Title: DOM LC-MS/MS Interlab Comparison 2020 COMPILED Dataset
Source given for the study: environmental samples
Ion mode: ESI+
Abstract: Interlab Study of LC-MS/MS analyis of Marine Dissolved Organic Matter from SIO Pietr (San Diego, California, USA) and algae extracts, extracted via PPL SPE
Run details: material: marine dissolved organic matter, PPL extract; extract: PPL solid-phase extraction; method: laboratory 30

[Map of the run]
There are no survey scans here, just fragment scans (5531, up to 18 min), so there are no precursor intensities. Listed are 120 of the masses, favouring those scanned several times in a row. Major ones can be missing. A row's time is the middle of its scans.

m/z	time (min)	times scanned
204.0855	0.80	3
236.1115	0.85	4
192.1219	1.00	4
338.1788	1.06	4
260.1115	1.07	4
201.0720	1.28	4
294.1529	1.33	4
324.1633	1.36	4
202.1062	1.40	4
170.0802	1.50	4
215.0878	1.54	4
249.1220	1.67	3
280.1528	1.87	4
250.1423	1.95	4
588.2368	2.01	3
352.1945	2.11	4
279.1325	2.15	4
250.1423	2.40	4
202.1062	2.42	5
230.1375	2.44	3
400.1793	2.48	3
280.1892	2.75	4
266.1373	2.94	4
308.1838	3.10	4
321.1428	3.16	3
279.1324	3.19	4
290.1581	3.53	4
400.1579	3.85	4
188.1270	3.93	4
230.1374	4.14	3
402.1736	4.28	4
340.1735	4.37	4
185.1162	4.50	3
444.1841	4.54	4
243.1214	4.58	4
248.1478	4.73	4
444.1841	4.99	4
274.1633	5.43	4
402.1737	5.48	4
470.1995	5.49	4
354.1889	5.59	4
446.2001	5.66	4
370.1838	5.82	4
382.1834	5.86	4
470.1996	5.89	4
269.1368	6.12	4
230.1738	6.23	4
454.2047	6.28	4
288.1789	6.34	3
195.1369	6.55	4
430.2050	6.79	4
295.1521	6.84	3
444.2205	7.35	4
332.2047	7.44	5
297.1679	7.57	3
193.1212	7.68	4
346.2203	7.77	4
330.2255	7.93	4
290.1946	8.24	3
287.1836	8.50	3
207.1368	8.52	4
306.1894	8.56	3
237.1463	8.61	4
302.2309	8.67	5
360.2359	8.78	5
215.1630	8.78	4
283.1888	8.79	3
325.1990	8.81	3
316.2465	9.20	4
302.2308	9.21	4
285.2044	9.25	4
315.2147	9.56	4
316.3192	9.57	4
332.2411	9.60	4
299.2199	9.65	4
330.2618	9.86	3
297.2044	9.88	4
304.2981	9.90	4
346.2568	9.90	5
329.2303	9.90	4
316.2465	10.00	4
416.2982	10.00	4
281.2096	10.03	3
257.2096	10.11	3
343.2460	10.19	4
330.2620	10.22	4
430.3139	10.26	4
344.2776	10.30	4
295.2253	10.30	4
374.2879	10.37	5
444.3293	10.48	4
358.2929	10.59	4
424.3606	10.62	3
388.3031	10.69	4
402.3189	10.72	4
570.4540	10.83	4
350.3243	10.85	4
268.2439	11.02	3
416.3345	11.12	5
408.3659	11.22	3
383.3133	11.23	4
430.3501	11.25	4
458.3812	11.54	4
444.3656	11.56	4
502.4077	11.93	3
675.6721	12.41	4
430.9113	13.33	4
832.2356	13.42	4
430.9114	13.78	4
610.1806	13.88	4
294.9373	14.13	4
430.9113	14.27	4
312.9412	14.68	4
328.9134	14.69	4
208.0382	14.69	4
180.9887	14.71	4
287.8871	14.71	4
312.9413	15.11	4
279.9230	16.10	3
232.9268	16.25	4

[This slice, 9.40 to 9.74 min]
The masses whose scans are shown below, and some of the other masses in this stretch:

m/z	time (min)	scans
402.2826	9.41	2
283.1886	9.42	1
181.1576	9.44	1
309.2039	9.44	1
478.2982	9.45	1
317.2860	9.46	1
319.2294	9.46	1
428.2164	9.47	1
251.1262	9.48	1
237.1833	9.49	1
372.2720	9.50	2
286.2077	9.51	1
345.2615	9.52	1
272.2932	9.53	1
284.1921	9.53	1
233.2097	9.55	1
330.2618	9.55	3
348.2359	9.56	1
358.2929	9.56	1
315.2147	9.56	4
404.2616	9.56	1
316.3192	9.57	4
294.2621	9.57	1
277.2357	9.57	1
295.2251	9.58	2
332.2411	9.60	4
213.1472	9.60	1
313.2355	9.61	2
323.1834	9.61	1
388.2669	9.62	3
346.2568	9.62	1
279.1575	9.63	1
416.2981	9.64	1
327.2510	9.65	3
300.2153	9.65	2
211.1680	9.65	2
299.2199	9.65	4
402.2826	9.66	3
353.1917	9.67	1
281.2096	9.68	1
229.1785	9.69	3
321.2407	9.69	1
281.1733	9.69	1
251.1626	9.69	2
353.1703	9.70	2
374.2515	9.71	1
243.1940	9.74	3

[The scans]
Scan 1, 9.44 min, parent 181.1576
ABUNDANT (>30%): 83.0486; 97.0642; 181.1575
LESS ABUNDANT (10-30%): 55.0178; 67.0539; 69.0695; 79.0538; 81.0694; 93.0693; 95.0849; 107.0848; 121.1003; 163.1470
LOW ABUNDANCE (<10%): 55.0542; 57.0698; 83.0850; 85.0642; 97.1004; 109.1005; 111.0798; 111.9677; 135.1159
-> Composition C12H21O+; not identified further. Estimated probability 1.00.
Peak assignments: 55.0178 = C3H3O+; 55.0542 = C4H7+; 57.0698 = C4H9+; 67.0539 = C5H7+; 69.0695 = C5H9+; 79.0538 = C6H7+; 81.0694 = C6H9+; 83.0486 = C5H7O+; 83.0850 = C6H11+; 85.0642 = C5H9O+; 93.0693 = C7H9+; 95.0849 = C7H11+; 97.0642 = C6H9O+; 97.1004 = C7H13+; 107.0848 = C8H11+; 109.1005 = C8H13+; 111.0798 = C7H11O+; 121.1003 = C9H13+; 135.1159 = C10H15+; 163.1470 = C12H19+; 181.1575 = C12H21O+ (precursor)

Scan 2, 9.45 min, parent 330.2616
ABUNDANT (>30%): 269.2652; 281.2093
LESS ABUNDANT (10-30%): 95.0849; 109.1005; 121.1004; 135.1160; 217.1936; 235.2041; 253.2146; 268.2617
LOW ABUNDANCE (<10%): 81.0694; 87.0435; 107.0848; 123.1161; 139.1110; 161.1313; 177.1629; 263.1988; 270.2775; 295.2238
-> Ion C18H36NO4+, likely [M+NH4]+ of C18H32O4; structure open. Estimated probability 0.99.
Peak assignments: 81.0694 = C6H9+; 87.0435 = C4H7O2+; 95.0849 = C7H11+; 107.0848 = C8H11+; 109.1005 = C8H13+; 121.1004 = C9H13+; 123.1161 = C9H15+; 135.1160 = C10H15+; 139.1110 = C9H15O+; 161.1313 = C12H17+; 177.1629 = C13H21+; 217.1936 = C16H25+; 235.2041 = C16H27O+; 253.2146 = C16H29O2+; 263.1988 = C17H27O2+; 268.2617 = C17H34NO+; 281.2093 = C17H29O3+

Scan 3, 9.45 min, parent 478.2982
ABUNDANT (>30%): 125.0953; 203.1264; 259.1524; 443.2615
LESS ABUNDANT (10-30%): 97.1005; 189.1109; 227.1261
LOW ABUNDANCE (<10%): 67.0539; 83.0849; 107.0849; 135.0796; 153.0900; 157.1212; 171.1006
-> Best ion formula, uncertain: C23H44NO9+.
Peak assignments: 67.0539 = C5H7+; 83.0849 = C6H11+; 97.1005 = C7H13+; 107.0849 = C8H11+; 125.0953 = C8H13O+; 135.0796 = C9H11O+; 153.0900 = C9H13O2+; 157.1212 = C9H17O2+; 171.1006 = C9H15O3+; 189.1109 = C9H17O4+; 203.1264 = C10H19O4+; 227.1261 = C12H19O4+; 259.1524 = C13H23O5+; 443.2615 = C23H39O8+

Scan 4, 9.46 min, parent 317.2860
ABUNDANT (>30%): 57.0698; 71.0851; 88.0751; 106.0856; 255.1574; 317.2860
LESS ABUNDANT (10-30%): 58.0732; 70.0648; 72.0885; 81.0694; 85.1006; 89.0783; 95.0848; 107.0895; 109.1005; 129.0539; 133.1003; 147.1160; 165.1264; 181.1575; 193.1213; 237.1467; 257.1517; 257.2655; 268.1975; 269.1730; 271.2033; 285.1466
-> Composition C18H38NO3+; not identified further. What was isolated is the M+1 isotope of that ion. Estimated probability 0.95.

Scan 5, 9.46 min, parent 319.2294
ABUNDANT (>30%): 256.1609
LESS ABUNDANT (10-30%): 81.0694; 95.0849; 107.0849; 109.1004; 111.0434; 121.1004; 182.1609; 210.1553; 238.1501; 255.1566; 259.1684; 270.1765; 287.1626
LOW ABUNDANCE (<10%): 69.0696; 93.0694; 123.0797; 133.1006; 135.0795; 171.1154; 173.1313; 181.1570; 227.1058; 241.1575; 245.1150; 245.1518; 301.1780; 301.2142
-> Small ions: 111.0434 C6H7O2+, 109.1004 C8H13+, 107.0849 C8H11+, 95.0849 C7H11+, 93.0694 C7H9+, 81.0694 C6H9+, 69.0696 C5H9+.

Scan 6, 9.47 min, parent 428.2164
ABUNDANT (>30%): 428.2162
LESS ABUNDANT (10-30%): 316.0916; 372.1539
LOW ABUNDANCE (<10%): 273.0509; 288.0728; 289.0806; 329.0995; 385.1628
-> Ranked ion formulas (unconfirmed): C24H34N3S2+ 0.60; C23H30N3O5+ 0.08. The first would be C24H33N3S2 as [M+H]+. Under C24H34N3S2+: assigned product ions: 372.1539 C20H26N3S2+, 316.0916 C16H18N3S2+, 289.0806 C15H17N2S2+. Losses from the precursor: C4H8 to 372.1539.

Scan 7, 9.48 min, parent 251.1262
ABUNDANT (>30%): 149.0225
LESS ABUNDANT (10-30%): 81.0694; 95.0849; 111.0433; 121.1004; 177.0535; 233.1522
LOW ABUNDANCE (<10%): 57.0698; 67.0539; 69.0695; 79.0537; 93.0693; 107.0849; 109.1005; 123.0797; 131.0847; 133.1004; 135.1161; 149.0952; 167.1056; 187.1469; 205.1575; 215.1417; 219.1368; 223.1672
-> Best ion formula, uncertain: C14H19O4+. Possibly formed in the source. Estimated probability 0.85.
Peak assignments: 57.0698 = C4H9+; 67.0539 = C5H7+; 69.0695 = C5H9+; 79.0537 = C6H7+; 81.0694 = C6H9+; 93.0693 = C7H9+; 95.0849 = C7H11+; 107.0849 = C8H11+; 109.1005 = C8H13+; 111.0433 = C6H7O2+; 121.1004 = C9H13+; 123.0797 = C8H11O+; 131.0847 = C10H11+; 133.1004 = C10H13+; 135.1161 = C10H15+; 149.0225 = C8H5O3+; 149.0952 = C10H13O+; 167.1056 = C10H15O2+; 177.0535 = C10H9O3+

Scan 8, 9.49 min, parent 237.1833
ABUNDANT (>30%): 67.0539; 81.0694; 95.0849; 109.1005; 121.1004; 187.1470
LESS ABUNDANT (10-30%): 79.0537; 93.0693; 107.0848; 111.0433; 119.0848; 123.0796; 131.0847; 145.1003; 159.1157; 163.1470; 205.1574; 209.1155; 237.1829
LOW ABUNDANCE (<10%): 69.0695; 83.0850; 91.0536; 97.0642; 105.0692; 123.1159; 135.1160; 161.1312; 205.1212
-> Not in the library, but it fragments like FA 18:3 methyl ester offset by -56.0626 = -C4H8. Ion C15H25O2+, neutral C15H24O2. Most simply C4H8 fewer (shorter chain), position undetermined. The scaffold is a hypothesis.
Peak assignments: 67.0539 = C5H7+; 69.0695 = C5H9+; 79.0537 = C6H7+; 81.0694 = C6H9+; 83.0850 = C6H11+; 91.0536 = C7H7+; 93.0693 = C7H9+; 95.0849 = C7H11+; 97.0642 = C6H9O+; 105.0692 = C8H9+; 107.0848 = C8H11+; 109.1005 = C8H13+; 119.0848 = C9H11+; 121.1004 = C9H13+; 123.0796 = C8H11O+; 123.1159 = C9H15+; 135.1160 = C10H15+; 159.1157 = C12H15+; 161.1312 = C12H17+; 163.1470 = C12H19+; 187.1470 = C14H19+; 205.1574 = C14H21O+; 237.1829 = C15H25O2+ (precursor)

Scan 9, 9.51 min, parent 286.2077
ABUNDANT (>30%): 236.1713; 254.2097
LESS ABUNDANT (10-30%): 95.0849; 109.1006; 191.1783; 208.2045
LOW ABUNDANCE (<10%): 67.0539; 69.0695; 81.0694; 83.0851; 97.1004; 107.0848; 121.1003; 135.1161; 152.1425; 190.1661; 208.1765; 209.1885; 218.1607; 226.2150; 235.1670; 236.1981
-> Best ion formula, uncertain: C16H29O4+. What was isolated is the M+1 isotope of that ion.

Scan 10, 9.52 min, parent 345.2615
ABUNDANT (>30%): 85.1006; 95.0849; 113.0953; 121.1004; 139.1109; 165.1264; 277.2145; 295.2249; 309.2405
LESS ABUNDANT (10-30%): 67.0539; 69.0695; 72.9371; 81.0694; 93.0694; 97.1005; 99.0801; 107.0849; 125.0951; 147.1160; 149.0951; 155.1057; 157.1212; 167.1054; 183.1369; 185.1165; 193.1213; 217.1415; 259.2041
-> A weak lead: FA 18:1;O3 methyl ester, C19H36O5, [M+H]+. Estimated probability 0.54.
Peak assignments: 67.0539 = C5H7+; 69.0695 = C5H9+; 81.0694 = C6H9+; 85.1006 = C6H13+; 93.0694 = C7H9+; 95.0849 = C7H11+; 97.1005 = C7H13+; 99.0801 = C6H11O+; 107.0849 = C8H11+; 113.0953 = C7H13O+; 121.1004 = C9H13+; 125.0951 = C8H13O+; 139.1109 = C9H15O+; 147.1160 = C11H15+; 149.0951 = C10H13O+; 155.1057 = C9H15O2+; 157.1212 = C9H17O2+; 165.1264 = C11H17O+; 167.1054 = C10H15O2+; 183.1369 = C11H19O2+; 185.1165 = C10H17O3+; 217.1415 = C11H21O4+; 259.2041 = C18H27O+; 277.2145 = C18H29O2+; 295.2249 = C18H31O3+; 309.2405 = C19H33O3+

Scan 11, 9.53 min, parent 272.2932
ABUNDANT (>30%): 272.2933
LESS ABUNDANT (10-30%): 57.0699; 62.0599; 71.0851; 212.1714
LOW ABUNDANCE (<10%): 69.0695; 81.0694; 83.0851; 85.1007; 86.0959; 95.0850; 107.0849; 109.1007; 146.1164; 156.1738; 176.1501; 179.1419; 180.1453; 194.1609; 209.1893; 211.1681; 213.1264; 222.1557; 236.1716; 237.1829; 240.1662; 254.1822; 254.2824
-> Ion C17H38NO+, likely [M+H]+ of C17H37NO; structure open. Estimated probability 0.95.
Peak assignments: 57.0699 = C4H9+; 62.0599 = C2H8NO+; 69.0695 = C5H9+; 71.0851 = C5H11+; 81.0694 = C6H9+; 83.0851 = C6H11+; 85.1007 = C6H13+; 86.0959 = C5H12N+; 95.0850 = C7H11+; 109.1007 = C8H13+; 156.1738 = C10H22N+; 254.2824 = C17H36N+; 272.2933 = C17H38NO+ (precursor)

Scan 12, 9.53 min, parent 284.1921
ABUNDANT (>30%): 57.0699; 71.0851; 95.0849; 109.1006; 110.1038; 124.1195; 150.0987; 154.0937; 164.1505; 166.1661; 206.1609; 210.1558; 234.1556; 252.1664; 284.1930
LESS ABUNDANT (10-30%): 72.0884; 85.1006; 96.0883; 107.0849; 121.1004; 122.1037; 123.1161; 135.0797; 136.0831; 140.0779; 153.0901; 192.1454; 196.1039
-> Composition C16H27O4+; not identified further. What was isolated is the M+1 isotope of that ion.

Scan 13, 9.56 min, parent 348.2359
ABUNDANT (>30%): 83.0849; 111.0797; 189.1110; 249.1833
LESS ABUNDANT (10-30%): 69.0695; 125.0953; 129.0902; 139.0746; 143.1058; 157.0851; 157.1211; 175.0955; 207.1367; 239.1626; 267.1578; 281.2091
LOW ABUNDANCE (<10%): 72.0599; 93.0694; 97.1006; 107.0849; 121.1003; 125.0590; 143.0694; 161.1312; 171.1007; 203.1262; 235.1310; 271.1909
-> Ion C17H34NO6+, likely [M+NH4]+ of C17H30O6; structure open. Estimated probability 0.79.
Peak assignments: 69.0695 = C5H9+; 83.0849 = C6H11+; 93.0694 = C7H9+; 97.1006 = C7H13+; 107.0849 = C8H11+; 111.0797 = C7H11O+; 121.1003 = C9H13+; 125.0590 = C7H9O2+; 125.0953 = C8H13O+; 129.0902 = C7H13O2+; 139.0746 = C8H11O2+; 143.0694 = C7H11O3+; 143.1058 = C8H15O2+; 157.0851 = C8H13O3+; 157.1211 = C9H17O2+; 161.1312 = C12H17+; 171.1007 = C9H15O3+; 175.0955 = C8H15O4+; 189.1110 = C9H17O4+; 203.1262 = C10H19O4+; 235.1310 = C14H19O3+; 239.1626 = C14H23O3+; 249.1833 = C16H25O2+; 267.1578 = C15H23O4+

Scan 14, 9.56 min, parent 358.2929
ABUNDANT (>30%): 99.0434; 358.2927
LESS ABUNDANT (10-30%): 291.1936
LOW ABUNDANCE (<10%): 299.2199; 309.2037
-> Ion C20H40NO4+, likely [M]+ of C20H40NO4; structure open. Estimated probability 0.72.
Possible structures for C20H40NO4 [M]+ (probability): 13% CCCCCCCCCCCC(=O)OC(CC[N+](C)(C)C)CC(=O)O (in silico); 87% something else
Peak assignments: 99.0434 = C5H7O2+; 299.2199 = C17H31O4+; 358.2927 = C20H40NO4+ (precursor)

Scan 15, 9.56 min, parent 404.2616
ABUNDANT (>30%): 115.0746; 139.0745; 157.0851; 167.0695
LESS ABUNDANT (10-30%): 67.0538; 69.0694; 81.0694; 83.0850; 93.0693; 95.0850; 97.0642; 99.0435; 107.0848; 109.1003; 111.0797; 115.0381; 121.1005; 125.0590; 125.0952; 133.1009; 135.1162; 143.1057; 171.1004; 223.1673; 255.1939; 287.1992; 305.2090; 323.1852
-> Ion C20H38NO7+, likely [M+NH4]+ of C20H34O7; structure open. Estimated probability 0.97.
Peak assignments: 67.0538 = C5H7+; 69.0694 = C5H9+; 81.0694 = C6H9+; 83.0850 = C6H11+; 93.0693 = C7H9+; 95.0850 = C7H11+; 97.0642 = C6H9O+; 99.0435 = C5H7O2+; 107.0848 = C8H11+; 109.1003 = C8H13+; 111.0797 = C7H11O+; 115.0381 = C5H7O3+; 115.0746 = C6H11O2+; 121.1005 = C9H13+; 125.0590 = C7H9O2+; 125.0952 = C8H13O+; 133.1009 = C10H13+; 135.1162 = C10H15+; 139.0745 = C8H11O2+; 143.1057 = C8H15O2+; 157.0851 = C8H13O3+; 167.0695 = C9H11O3+; 171.1004 = C9H15O3+; 223.1673 = C14H23O2+; 255.1939 = C15H27O3+; 287.1992 = C19H27O2+; 305.2090 = C19H29O3+

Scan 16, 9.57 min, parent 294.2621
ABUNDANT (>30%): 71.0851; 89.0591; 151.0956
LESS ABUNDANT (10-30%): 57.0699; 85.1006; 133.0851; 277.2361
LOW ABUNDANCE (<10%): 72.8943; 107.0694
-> [M+NH4]+ of C15H32O4; best candidate, uncertain: 2-[2-(2-nonoxyethoxy)ethoxy]ethanol, CCCCCCCCCOCCOCCOCCO. Estimated probability 0.52.
Possible structures for C15H32O4 [M+NH4]+ (probability): 52% 2-[2-(2-nonoxyethoxy)ethoxy]ethanol, CCCCCCCCCOCCOCCOCCO; 3% 2-[2-[2-(7-methyloctoxy)ethoxy]ethoxy]ethanol, CC(C)CCCCCCOCCOCCOCCO; 45% something else
Peak assignments: 57.0699 = C4H9+; 71.0851 = C5H11+; 85.1006 = C6H13+; 107.0694 = C4H11O3+; 151.0956 = C6H15O4+; 277.2361 = C15H33O4+

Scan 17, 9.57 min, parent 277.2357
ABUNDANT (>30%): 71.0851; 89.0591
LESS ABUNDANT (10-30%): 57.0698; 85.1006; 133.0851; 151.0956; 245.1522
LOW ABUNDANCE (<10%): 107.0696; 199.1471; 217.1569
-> Elutes with scan 16, and together they fit one molecule, C15H32O4, as [M+NH4]+ there and [M+H]+ here. So this ion is probably C15H33O4+.
Possible structures for C15H32O4 [M+H]+ (probability): 53% 2-[2-(2-nonoxyethoxy)ethoxy]ethanol, CCCCCCCCCOCCOCCOCCO; 47% something else
Peak assignments: 57.0698 = C4H9+; 71.0851 = C5H11+; 85.1006 = C6H13+; 107.0696 = C4H11O3+; 151.0956 = C6H15O4+

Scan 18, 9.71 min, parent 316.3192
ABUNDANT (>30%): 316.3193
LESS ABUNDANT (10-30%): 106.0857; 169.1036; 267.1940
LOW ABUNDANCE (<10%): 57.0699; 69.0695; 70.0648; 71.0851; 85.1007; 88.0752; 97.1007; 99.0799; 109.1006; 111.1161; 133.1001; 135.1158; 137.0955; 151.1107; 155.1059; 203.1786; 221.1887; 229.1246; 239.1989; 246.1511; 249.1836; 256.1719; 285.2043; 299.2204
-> Best ion formula, uncertain: C19H42NO2+. A better scan would help confirm this.

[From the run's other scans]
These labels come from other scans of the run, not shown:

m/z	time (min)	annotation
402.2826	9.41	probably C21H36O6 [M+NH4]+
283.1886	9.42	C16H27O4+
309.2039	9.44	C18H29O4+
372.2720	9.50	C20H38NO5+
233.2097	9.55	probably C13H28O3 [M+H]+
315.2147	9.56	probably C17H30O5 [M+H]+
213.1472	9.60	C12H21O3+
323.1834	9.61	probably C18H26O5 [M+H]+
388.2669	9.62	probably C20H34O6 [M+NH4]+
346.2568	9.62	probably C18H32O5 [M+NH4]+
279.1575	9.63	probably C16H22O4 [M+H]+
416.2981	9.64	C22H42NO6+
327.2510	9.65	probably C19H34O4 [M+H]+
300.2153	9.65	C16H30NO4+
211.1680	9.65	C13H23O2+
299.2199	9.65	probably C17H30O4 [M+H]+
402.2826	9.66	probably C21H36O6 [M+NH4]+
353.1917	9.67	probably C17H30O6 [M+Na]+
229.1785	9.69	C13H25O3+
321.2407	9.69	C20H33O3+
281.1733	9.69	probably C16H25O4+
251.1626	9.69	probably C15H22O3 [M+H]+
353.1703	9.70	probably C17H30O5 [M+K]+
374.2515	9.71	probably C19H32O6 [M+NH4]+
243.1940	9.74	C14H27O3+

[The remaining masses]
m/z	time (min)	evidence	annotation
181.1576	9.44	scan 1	C12H21O+
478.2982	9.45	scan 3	tentatively C23H44NO9+
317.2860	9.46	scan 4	perhaps an isotope peak of C18H38NO3+
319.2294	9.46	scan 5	unassigned
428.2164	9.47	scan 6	unassigned
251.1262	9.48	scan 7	tentatively C14H19O4+
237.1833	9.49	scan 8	C15H25O2+
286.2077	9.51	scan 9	perhaps an isotope peak of C16H29O4+
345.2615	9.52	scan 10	tentatively FA 18:1;O3 methyl ester, C19H36O5 [M+H]+
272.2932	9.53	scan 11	probably C17H37NO [M+H]+
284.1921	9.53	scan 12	perhaps an isotope peak of C16H27O4+
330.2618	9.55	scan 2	probably C18H32O4 [M+NH4]+
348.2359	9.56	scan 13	probably C17H30O6 [M+NH4]+
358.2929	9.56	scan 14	probably C20H40NO4 [M]+
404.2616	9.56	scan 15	probably C20H34O7 [M+NH4]+
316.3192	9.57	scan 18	tentatively C19H42NO2+
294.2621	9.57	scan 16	tentatively 2-[2-(2-nonoxyethoxy)ethoxy]ethanol, C15H32O4 [M+NH4]+, usually a lab contaminant
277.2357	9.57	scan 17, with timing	probably [M+H]+ of the molecule that gives 294.2621 (tentatively 2-[2-(2-nonoxyethoxy)ethoxy]ethanol), usually a lab contaminant
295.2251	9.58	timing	probably [M+H-H2O]+ of the molecule that gives 330.2618 (C18H32O4)
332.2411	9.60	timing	probably [M+NH4]+ of the molecule that gives 315.2147 (C17H30O5)
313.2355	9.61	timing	probably [M+H]+ of the molecule that gives 330.2618 (C18H32O4)
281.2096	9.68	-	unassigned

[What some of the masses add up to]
- At 9.55 min, 3 masses probably come from one molecule, C18H32O4: 330.2618 [M+NH4]+, 313.2355 [M+H]+ and 295.2251 [M+H-H2O]+.
- At 9.56 min, 2 masses probably come from one molecule, C17H30O5: 315.2147 [M+H]+ and 332.2411 [M+NH4]+.
- At 9.57 min, 2 masses probably come from one molecule, tentatively 2-[2-(2-nonoxyethoxy)ethoxy]ethanol (C15H32O4), usually a lab contaminant: 294.2621 [M+NH4]+ and 277.2357 [M+H]+.